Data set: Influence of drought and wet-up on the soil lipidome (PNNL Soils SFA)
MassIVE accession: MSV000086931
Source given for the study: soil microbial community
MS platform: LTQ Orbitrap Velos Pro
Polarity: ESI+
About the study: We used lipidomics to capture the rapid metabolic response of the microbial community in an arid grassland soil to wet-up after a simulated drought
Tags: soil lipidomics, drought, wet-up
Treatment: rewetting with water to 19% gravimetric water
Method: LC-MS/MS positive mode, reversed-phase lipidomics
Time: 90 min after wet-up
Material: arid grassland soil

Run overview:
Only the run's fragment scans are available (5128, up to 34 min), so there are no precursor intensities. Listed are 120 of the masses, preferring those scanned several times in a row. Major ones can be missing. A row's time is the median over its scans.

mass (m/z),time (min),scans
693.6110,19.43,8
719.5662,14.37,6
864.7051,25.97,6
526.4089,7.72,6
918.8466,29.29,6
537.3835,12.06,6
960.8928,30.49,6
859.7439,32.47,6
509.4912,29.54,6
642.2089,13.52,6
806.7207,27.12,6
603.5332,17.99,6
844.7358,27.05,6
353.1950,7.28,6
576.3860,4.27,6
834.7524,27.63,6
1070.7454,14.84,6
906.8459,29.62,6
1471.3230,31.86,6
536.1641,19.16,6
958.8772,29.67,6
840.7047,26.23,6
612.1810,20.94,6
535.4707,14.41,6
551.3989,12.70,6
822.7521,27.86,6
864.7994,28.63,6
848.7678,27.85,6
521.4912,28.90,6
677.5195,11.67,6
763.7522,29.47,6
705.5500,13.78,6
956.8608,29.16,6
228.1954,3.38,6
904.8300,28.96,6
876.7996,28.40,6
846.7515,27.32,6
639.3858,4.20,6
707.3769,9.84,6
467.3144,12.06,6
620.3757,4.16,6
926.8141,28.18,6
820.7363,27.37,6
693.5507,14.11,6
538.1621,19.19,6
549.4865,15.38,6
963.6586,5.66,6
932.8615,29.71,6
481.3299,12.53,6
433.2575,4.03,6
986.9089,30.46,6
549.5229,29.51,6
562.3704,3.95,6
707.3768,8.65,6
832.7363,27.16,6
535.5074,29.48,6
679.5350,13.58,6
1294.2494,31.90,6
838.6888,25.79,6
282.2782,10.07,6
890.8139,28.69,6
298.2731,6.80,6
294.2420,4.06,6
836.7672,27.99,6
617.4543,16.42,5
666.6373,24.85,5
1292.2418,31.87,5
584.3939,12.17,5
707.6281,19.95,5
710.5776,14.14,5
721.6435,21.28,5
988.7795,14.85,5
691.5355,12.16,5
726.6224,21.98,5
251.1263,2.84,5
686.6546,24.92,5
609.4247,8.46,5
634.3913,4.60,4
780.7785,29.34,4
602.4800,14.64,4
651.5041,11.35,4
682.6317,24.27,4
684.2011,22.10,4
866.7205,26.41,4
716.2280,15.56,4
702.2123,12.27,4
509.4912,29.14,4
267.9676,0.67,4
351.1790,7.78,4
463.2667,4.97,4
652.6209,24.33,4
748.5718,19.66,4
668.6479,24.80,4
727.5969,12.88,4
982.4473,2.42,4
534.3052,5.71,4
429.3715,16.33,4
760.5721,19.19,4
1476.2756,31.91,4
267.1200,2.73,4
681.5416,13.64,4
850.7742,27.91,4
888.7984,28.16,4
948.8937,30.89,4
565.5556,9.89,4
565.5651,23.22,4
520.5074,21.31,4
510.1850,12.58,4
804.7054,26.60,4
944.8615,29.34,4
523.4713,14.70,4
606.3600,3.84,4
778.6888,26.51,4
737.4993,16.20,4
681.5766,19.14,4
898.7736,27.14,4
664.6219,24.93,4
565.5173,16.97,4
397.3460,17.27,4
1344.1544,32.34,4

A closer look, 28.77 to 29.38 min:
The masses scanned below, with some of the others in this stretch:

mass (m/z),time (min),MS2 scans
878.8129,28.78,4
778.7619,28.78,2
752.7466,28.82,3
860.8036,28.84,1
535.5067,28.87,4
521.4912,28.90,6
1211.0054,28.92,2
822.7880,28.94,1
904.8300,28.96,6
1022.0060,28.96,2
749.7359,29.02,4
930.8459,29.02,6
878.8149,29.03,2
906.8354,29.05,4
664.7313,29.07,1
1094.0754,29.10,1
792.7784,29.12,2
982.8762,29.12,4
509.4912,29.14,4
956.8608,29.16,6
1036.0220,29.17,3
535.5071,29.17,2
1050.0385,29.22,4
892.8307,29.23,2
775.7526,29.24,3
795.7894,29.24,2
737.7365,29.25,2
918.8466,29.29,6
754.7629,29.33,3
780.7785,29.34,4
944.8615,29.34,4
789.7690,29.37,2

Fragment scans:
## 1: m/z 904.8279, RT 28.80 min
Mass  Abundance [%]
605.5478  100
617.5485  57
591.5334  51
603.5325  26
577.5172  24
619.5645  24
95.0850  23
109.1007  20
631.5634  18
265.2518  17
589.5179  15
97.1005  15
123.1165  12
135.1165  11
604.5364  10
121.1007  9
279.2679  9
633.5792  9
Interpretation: [M+NH4]+ of TG 54:2, C57H106O6 (rule-based lipid annotation). Sum composition; the individual chains are not resolved.
Assigned peaks:
95.0850 C7H11+
97.1005 C7H13+
109.1007 C8H13+
121.1007 C9H13+
123.1165 C9H15+
135.1165 C10H15+
265.2518 C18H33O+
279.2679 C19H35O+
577.5172 C37H69O4+
589.5179 C38H69O4+
591.5334 C38H71O4+
603.5325 C39H71O4+
605.5478 C39H73O4+
617.5485 C40H73O4+
619.5645 C40H75O4+
631.5634 C41H75O4+
633.5792 C41H77O4+

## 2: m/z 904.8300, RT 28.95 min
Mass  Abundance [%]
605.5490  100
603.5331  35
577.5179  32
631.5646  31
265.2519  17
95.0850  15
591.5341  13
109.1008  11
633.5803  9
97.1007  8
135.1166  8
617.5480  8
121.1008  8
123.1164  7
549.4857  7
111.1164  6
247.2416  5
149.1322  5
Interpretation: triacylglycerol; TG 54:2; C57H106O6; [M+NH4]+. Sum composition; the individual chains are not resolved.
Assigned peaks:
95.0850 C7H11+
97.1007 C7H13+
109.1008 C8H13+
111.1164 C8H15+
121.1008 C9H13+
123.1164 C9H15+
135.1166 C10H15+
149.1322 C11H17+
247.2416 C18H31+
265.2519 C18H33O+
549.4857 C35H65O4+
577.5179 C37H69O4+
591.5341 C38H71O4+
603.5331 C39H71O4+
605.5490 C39H73O4+
617.5480 C40H73O4+
631.5646 C41H75O4+
633.5803 C41H77O4+

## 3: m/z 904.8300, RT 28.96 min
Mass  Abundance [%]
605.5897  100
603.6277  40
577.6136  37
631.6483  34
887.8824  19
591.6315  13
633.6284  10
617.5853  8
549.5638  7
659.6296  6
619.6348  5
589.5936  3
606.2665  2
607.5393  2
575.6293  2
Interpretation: Ion formula C57H110NO6+; adduct and structure open. A better scan would help confirm this.

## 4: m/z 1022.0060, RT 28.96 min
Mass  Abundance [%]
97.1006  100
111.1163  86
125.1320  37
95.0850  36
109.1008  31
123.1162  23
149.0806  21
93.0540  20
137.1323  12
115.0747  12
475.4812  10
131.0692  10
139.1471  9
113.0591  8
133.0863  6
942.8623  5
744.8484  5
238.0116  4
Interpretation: [M+H]+ of C66H132O6; best candidate, uncertain: CC1CCCCCCCCCCCCOCC(CO)OCCCCCCCCCCCCC(C)CCC(C)CCCCCCCCCCCCOCC(CO)OCCCCCCCCCCCCC(C)CC1.
Structure candidates for C66H132O6 [M+H]+, most likely first:
0.52 CC1CCCCCCCCCCCCOCC(CO)OCCCCCCCCCCCCC(C)CCC(C)CCCCCCCCCCCCOCC(CO)OCCCCCCCCCCCCC(C)CC1
0.48 other
Assigned peaks:
93.0540 C3H9O3+
95.0850 C7H11+
97.1006 C7H13+
109.1008 C8H13+
111.1163 C8H15+
113.0591 C6H9O2+
115.0747 C6H11O2+
123.1162 C9H15+
125.1320 C9H17+
131.0692 C6H11O3+
137.1323 C10H17+
139.1471 C10H19+
149.0806 C6H13O4+

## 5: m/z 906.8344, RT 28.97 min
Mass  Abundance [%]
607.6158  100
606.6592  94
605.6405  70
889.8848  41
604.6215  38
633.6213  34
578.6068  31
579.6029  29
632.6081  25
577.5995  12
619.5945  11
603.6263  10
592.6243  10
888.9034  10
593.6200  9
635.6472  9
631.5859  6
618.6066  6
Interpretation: Best ion formula, uncertain: C57H110NO6+. What was isolated is the M+2 isotope of that ion.

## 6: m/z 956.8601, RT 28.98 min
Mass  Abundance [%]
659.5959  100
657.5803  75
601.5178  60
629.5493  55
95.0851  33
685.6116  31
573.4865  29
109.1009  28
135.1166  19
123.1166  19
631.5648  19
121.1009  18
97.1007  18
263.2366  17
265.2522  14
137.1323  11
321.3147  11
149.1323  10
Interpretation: Level 3: TG 58:4 | C61H110O6 | [M+NH4]+.
Assigned peaks:
95.0851 C7H11+
97.1007 C7H13+
109.1009 C8H13+
121.1009 C9H13+
123.1166 C9H15+
135.1166 C10H15+
137.1323 C10H17+
149.1323 C11H17+
263.2366 C18H31O+
265.2522 C18H33O+
321.3147 C22H41O+
573.4865 C37H65O4+
601.5178 C39H69O4+
629.5493 C41H73O4+
631.5648 C41H75O4+
657.5803 C43H77O4+
659.5959 C43H79O4+
685.6116 C45H81O4+

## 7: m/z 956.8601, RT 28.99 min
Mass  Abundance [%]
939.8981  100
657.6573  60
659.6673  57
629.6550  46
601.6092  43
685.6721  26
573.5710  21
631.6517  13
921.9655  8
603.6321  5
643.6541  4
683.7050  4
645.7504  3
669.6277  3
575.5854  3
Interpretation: Best ion formula, uncertain: C61H114NO6+.

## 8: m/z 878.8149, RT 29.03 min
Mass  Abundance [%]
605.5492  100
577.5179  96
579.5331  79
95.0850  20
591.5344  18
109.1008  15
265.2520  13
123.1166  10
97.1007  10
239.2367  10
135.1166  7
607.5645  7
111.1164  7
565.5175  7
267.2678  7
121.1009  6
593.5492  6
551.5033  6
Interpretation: Lipid: TG 52:1 (C55H104O6, [M+NH4]+).
Assigned peaks:
95.0850 C7H11+
97.1007 C7H13+
109.1008 C8H13+
111.1164 C8H15+
121.1009 C9H13+
123.1166 C9H15+
135.1166 C10H15+
239.2367 C16H31O+
265.2520 C18H33O+
267.2678 C18H35O+
551.5033 C35H67O4+
565.5175 C36H69O4+
577.5179 C37H69O4+
579.5331 C37H71O4+
591.5344 C38H71O4+
593.5492 C38H73O4+
605.5492 C39H73O4+
607.5645 C39H75O4+

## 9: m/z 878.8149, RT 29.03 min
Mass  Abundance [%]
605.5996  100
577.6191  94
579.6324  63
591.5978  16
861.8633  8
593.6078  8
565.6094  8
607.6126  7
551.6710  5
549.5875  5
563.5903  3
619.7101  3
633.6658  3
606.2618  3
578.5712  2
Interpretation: Best ion formula, uncertain: C55H108NO6+.

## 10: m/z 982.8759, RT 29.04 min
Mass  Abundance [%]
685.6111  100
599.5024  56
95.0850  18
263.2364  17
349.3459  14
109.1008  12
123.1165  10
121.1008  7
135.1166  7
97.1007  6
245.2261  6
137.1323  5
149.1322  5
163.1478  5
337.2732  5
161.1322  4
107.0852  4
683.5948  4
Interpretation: Level 3: TG 60:5 | C63H112O6 | [M+NH4]+.
Assigned peaks:
95.0850 C7H11+
97.1007 C7H13+
107.0852 C8H11+
109.1008 C8H13+
121.1008 C9H13+
123.1165 C9H15+
135.1166 C10H15+
137.1323 C10H17+
149.1322 C11H17+
161.1322 C12H17+
163.1478 C12H19+
245.2261 C18H29+
263.2364 C18H31O+
337.2732 C21H37O3+
349.3459 C24H45O+
599.5024 C39H67O4+
683.5948 C45H79O4+
685.6111 C45H81O4+

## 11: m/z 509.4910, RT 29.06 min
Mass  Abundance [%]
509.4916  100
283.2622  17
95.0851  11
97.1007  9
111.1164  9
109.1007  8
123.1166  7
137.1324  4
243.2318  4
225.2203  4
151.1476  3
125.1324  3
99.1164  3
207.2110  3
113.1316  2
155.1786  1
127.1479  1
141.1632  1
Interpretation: Best ion formula, uncertain: C33H65O3+.
Assigned peaks:
95.0851 C7H11+
97.1007 C7H13+
99.1164 C7H15+
109.1007 C8H13+
111.1164 C8H15+
113.1316 C8H17+
123.1166 C9H15+
125.1324 C9H17+
127.1479 C9H19+
137.1324 C10H17+
141.1632 C10H21+
151.1476 C11H19+
155.1786 C11H23+
207.2110 C15H27+
225.2203 C15H29O+
243.2318 C15H31O2+
283.2622 C18H35O2+
509.4916 C33H65O3+ (precursor)

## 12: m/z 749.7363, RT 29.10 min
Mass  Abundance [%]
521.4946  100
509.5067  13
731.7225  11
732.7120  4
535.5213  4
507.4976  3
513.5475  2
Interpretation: Best ion formula, uncertain: C49H97O4+. A better scan would help confirm this.

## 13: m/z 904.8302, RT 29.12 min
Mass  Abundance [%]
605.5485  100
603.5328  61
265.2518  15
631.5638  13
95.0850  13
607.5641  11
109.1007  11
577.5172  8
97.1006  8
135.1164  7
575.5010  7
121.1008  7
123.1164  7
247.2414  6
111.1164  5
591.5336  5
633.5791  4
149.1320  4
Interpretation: Level 3: TG 54:2 | C57H106O6 | [M+NH4]+. Sum composition; the individual chains are not resolved.
Assigned peaks:
95.0850 C7H11+
97.1006 C7H13+
109.1007 C8H13+
111.1164 C8H15+
121.1008 C9H13+
123.1164 C9H15+
135.1164 C10H15+
149.1320 C11H17+
247.2414 C18H31+
265.2518 C18H33O+
575.5010 C37H67O4+
577.5172 C37H69O4+
591.5336 C38H71O4+
603.5328 C39H71O4+
605.5485 C39H73O4+
607.5641 C39H75O4+
631.5638 C41H75O4+
633.5791 C41H77O4+

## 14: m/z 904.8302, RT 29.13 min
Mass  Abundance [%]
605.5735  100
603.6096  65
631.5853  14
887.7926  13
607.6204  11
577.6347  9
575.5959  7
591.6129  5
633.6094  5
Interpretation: Best ion formula, uncertain: C57H110NO6+. A better scan would help confirm this.
Assigned peaks:
631.5853 C38H79O6+

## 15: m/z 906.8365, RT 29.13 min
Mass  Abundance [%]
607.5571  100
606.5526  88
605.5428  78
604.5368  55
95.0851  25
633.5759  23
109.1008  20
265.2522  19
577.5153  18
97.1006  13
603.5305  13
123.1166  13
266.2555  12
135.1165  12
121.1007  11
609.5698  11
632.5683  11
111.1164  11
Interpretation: Ion formula C57H110NO6+; adduct and structure open. What was isolated is the M+2 isotope of that ion.

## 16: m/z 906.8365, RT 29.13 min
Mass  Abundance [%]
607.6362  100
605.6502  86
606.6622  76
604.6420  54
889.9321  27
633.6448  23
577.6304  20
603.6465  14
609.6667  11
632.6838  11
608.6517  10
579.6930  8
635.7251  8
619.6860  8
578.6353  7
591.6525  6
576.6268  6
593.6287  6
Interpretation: Best ion formula, uncertain: C57H110NO6+. What was isolated is the M+2 isotope of that ion.

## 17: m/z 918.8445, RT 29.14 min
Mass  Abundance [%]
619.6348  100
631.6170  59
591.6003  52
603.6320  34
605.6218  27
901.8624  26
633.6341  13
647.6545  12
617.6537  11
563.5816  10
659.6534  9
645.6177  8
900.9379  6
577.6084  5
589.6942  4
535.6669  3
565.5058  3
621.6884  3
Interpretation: Best ion formula, uncertain: C58H112NO6+.
Assigned peaks:
605.6218 C41H81O2+
619.6348 C42H83O2+
645.6177 C43H81O3+

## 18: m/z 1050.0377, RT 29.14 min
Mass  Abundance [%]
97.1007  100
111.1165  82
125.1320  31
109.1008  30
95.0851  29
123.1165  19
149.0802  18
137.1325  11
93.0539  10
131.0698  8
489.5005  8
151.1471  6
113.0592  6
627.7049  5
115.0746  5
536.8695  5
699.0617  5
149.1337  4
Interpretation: By mass alone: 151.1471 C11H19+, 137.1325 C10H17+, 125.1320 C9H17+, 123.1165 C9H15+, 111.1165 C8H15+, 109.1008 C8H13+, 97.1007 C7H13+, 95.0851 C7H11+, 93.0539 C3H9O3+. No confident formula. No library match.

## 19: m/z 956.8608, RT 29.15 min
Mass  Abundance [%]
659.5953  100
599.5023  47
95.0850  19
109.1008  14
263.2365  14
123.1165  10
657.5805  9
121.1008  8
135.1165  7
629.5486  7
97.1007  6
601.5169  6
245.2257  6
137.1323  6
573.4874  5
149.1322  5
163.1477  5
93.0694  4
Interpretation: [M+NH4]+ of TG 58:4, C61H110O6 (rule-based lipid annotation).
Assigned peaks:
93.0694 C7H9+
95.0850 C7H11+
97.1007 C7H13+
109.1008 C8H13+
121.1008 C9H13+
123.1165 C9H15+
135.1165 C10H15+
137.1323 C10H17+
149.1322 C11H17+
163.1477 C12H19+
245.2257 C18H29+
263.2365 C18H31O+
573.4874 C37H65O4+
599.5023 C39H67O4+
601.5169 C39H69O4+
629.5486 C41H73O4+
657.5805 C43H77O4+
659.5953 C43H79O4+

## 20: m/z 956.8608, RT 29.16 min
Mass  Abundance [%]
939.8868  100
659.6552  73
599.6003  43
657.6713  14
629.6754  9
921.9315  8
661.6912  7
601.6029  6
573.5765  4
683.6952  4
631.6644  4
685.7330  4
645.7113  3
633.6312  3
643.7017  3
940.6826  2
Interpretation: Best ion formula, uncertain: C61H114NO6+.
Assigned peaks:
599.6003 C41H77NO+•

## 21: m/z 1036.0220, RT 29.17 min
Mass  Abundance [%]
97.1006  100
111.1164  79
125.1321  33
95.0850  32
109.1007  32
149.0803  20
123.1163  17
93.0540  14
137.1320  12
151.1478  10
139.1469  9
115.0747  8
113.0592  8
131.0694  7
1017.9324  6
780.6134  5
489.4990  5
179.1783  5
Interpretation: By mass alone: 151.1478 C11H19+, 137.1320 C10H17+, 125.1321 C9H17+, 123.1163 C9H15+, 111.1164 C8H15+, 109.1007 C8H13+, 97.1006 C7H13+, 95.0850 C7H11+, 93.0540 C3H9O3+. No confident formula. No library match.

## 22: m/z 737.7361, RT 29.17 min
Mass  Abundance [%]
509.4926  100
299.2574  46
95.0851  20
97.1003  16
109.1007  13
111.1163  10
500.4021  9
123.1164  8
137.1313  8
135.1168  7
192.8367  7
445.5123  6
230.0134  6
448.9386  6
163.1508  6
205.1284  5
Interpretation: Ion formula C48H97O4+; adduct and structure open.
Assigned peaks:
95.0851 C7H11+
97.1003 C7H13+
109.1007 C8H13+
111.1163 C8H15+
123.1164 C9H15+
135.1168 C10H15+
137.1313 C10H17+
299.2574 C18H35O3+
509.4926 C33H65O3+

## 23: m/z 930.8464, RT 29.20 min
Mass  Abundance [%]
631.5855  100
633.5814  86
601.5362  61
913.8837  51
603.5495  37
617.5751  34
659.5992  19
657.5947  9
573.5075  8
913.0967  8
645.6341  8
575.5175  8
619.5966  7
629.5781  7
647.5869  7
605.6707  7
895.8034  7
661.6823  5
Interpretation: Ion formula C59H112NO6+; adduct and structure open.
Assigned peaks:
573.5075 C34H69O6+
601.5362 C36H73O6+
617.5751 C40H75NO3+•
631.5855 C38H79O6+
633.5814 C41H77O4+
661.6823 C45H89O2+

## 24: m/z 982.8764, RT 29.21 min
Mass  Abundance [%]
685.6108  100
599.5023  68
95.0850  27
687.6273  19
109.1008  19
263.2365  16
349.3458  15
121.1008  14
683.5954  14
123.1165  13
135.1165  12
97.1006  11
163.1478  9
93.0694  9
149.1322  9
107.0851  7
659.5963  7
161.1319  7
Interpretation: triacylglycerol; TG 60:5; C63H112O6; [M+NH4]+.
Assigned peaks:
93.0694 C7H9+
95.0850 C7H11+
97.1006 C7H13+
107.0851 C8H11+
109.1008 C8H13+
121.1008 C9H13+
123.1165 C9H15+
135.1165 C10H15+
149.1322 C11H17+
161.1319 C12H17+
163.1478 C12H19+
263.2365 C18H31O+
349.3458 C24H45O+
599.5023 C39H67O4+
659.5963 C43H79O4+
683.5954 C45H79O4+
685.6108 C45H81O4+
687.6273 C45H83O4+

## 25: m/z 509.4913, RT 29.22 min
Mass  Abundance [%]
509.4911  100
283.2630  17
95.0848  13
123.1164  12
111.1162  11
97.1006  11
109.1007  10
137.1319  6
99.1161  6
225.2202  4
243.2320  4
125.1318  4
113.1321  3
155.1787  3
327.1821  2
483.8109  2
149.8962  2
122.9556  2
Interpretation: Best ion formula, uncertain: C33H65O3+. Possibly formed in the source.
Assigned peaks:
95.0848 C7H11+
97.1006 C7H13+
99.1161 C7H15+
109.1007 C8H13+
111.1162 C8H15+
113.1321 C8H17+
123.1164 C9H15+
125.1318 C9H17+
137.1319 C10H17+
155.1787 C11H23+
225.2202 C15H29O+
243.2320 C15H31O2+
283.2630 C18H35O2+
509.4911 C33H65O3+ (precursor)

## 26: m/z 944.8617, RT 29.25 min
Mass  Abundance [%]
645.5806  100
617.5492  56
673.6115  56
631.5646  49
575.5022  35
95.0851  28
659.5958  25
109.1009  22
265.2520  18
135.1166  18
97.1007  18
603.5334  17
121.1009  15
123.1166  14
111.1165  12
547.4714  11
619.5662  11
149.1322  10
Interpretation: Level 3: TG 57:3 | C60H110O6 | [M+NH4]+.
Assigned peaks:
95.0851 C7H11+
97.1007 C7H13+
109.1009 C8H13+
111.1165 C8H15+
121.1009 C9H13+
123.1166 C9H15+
135.1166 C10H15+
149.1322 C11H17+
265.2520 C18H33O+
547.4714 C35H63O4+
575.5022 C37H67O4+
603.5334 C39H71O4+
617.5492 C40H73O4+
619.5662 C40H75O4+
631.5646 C41H75O4+
645.5806 C42H77O4+
659.5958 C43H79O4+
673.6115 C44H81O4+

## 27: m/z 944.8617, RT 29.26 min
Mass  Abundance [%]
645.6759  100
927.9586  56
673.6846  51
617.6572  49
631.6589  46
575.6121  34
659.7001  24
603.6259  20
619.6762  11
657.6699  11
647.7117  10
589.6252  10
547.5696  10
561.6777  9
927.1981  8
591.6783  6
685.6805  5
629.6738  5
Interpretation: Ion formula C60H114NO6+; adduct and structure open. Likely class: Glycerolipids.
Assigned peaks:
575.6121 C40H79O+
589.6252 C41H81O+
591.6783 C42H87+
617.6572 C43H85O+
619.6762 C43H87O+
673.6846 C46H89O2+
685.6805 C47H89O2+

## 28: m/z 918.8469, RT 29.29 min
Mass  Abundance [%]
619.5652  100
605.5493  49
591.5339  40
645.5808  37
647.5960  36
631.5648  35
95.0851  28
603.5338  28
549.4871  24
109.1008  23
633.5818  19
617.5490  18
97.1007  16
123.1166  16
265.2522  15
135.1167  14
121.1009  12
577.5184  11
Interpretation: [M+NH4]+ of TG 55:2, C58H108O6 (rule-based lipid annotation). Sum composition; the individual chains are not resolved.
Assigned peaks:
95.0851 C7H11+
97.1007 C7H13+
109.1008 C8H13+
121.1009 C9H13+
123.1166 C9H15+
135.1167 C10H15+
265.2522 C18H33O+
549.4871 C35H65O4+
577.5184 C37H69O4+
591.5339 C38H71O4+
603.5338 C39H71O4+
605.5493 C39H73O4+
617.5490 C40H73O4+
619.5652 C40H75O4+
631.5648 C41H75O4+
633.5818 C41H77O4+
645.5808 C42H77O4+
647.5960 C42H79O4+

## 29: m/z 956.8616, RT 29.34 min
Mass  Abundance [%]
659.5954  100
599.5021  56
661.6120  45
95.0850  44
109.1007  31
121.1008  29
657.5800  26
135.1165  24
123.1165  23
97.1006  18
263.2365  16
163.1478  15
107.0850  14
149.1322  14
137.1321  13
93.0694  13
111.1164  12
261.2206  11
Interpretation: Lipid: TG 58:4 (C61H110O6, [M+NH4]+). Sum composition; the individual chains are not resolved.
Assigned peaks:
93.0694 C7H9+
95.0850 C7H11+
97.1006 C7H13+
107.0850 C8H11+
109.1007 C8H13+
111.1164 C8H15+
121.1008 C9H13+
123.1165 C9H15+
135.1165 C10H15+
137.1321 C10H17+
149.1322 C11H17+
163.1478 C12H19+
261.2206 C18H29O+
263.2365 C18H31O+
599.5021 C39H67O4+
657.5800 C43H77O4+
659.5954 C43H79O4+
661.6120 C43H81O4+

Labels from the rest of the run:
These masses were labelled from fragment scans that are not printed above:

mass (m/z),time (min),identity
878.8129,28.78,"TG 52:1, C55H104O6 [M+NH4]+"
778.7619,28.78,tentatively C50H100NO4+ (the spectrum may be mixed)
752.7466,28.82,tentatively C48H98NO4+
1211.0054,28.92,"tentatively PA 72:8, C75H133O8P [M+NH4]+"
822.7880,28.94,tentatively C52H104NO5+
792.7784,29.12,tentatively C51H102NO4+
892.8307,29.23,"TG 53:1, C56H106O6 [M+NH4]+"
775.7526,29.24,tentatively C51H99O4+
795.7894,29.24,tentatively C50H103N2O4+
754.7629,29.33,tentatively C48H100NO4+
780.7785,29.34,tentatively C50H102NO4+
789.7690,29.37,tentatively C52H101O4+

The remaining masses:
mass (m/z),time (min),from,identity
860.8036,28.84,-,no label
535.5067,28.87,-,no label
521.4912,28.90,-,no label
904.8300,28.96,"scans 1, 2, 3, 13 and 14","TG 54:2, C57H106O6 [M+NH4]+"
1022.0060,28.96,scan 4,"tentatively CC1CCCCCCCCCCCCOCC(CO)OCCCCCCCCCCCCC(C)CCC(C)CCCCCCCCCCCCOCC(CO)OCCCCCCCCCCCCC(C)CC1, C66H132O6 [M+H]+"
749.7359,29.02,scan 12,tentatively C49H97O4+
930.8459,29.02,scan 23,C59H112NO6+
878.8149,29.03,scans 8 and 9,"TG 52:1, C55H104O6 [M+NH4]+"
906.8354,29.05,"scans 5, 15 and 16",perhaps an isotope peak of C57H110NO6+
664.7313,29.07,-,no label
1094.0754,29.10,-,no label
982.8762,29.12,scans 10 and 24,"TG 60:5, C63H112O6 [M+NH4]+"
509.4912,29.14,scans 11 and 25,tentatively C33H65O3+
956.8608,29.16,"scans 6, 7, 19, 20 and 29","TG 58:4, C61H110O6 [M+NH4]+"
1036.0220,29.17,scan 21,no label
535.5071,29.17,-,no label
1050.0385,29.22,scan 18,no label
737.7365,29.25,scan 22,C48H97O4+
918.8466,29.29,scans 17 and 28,"TG 55:2, C58H108O6 [M+NH4]+"
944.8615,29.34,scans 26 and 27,"TG 57:3, C60H110O6 [M+NH4]+"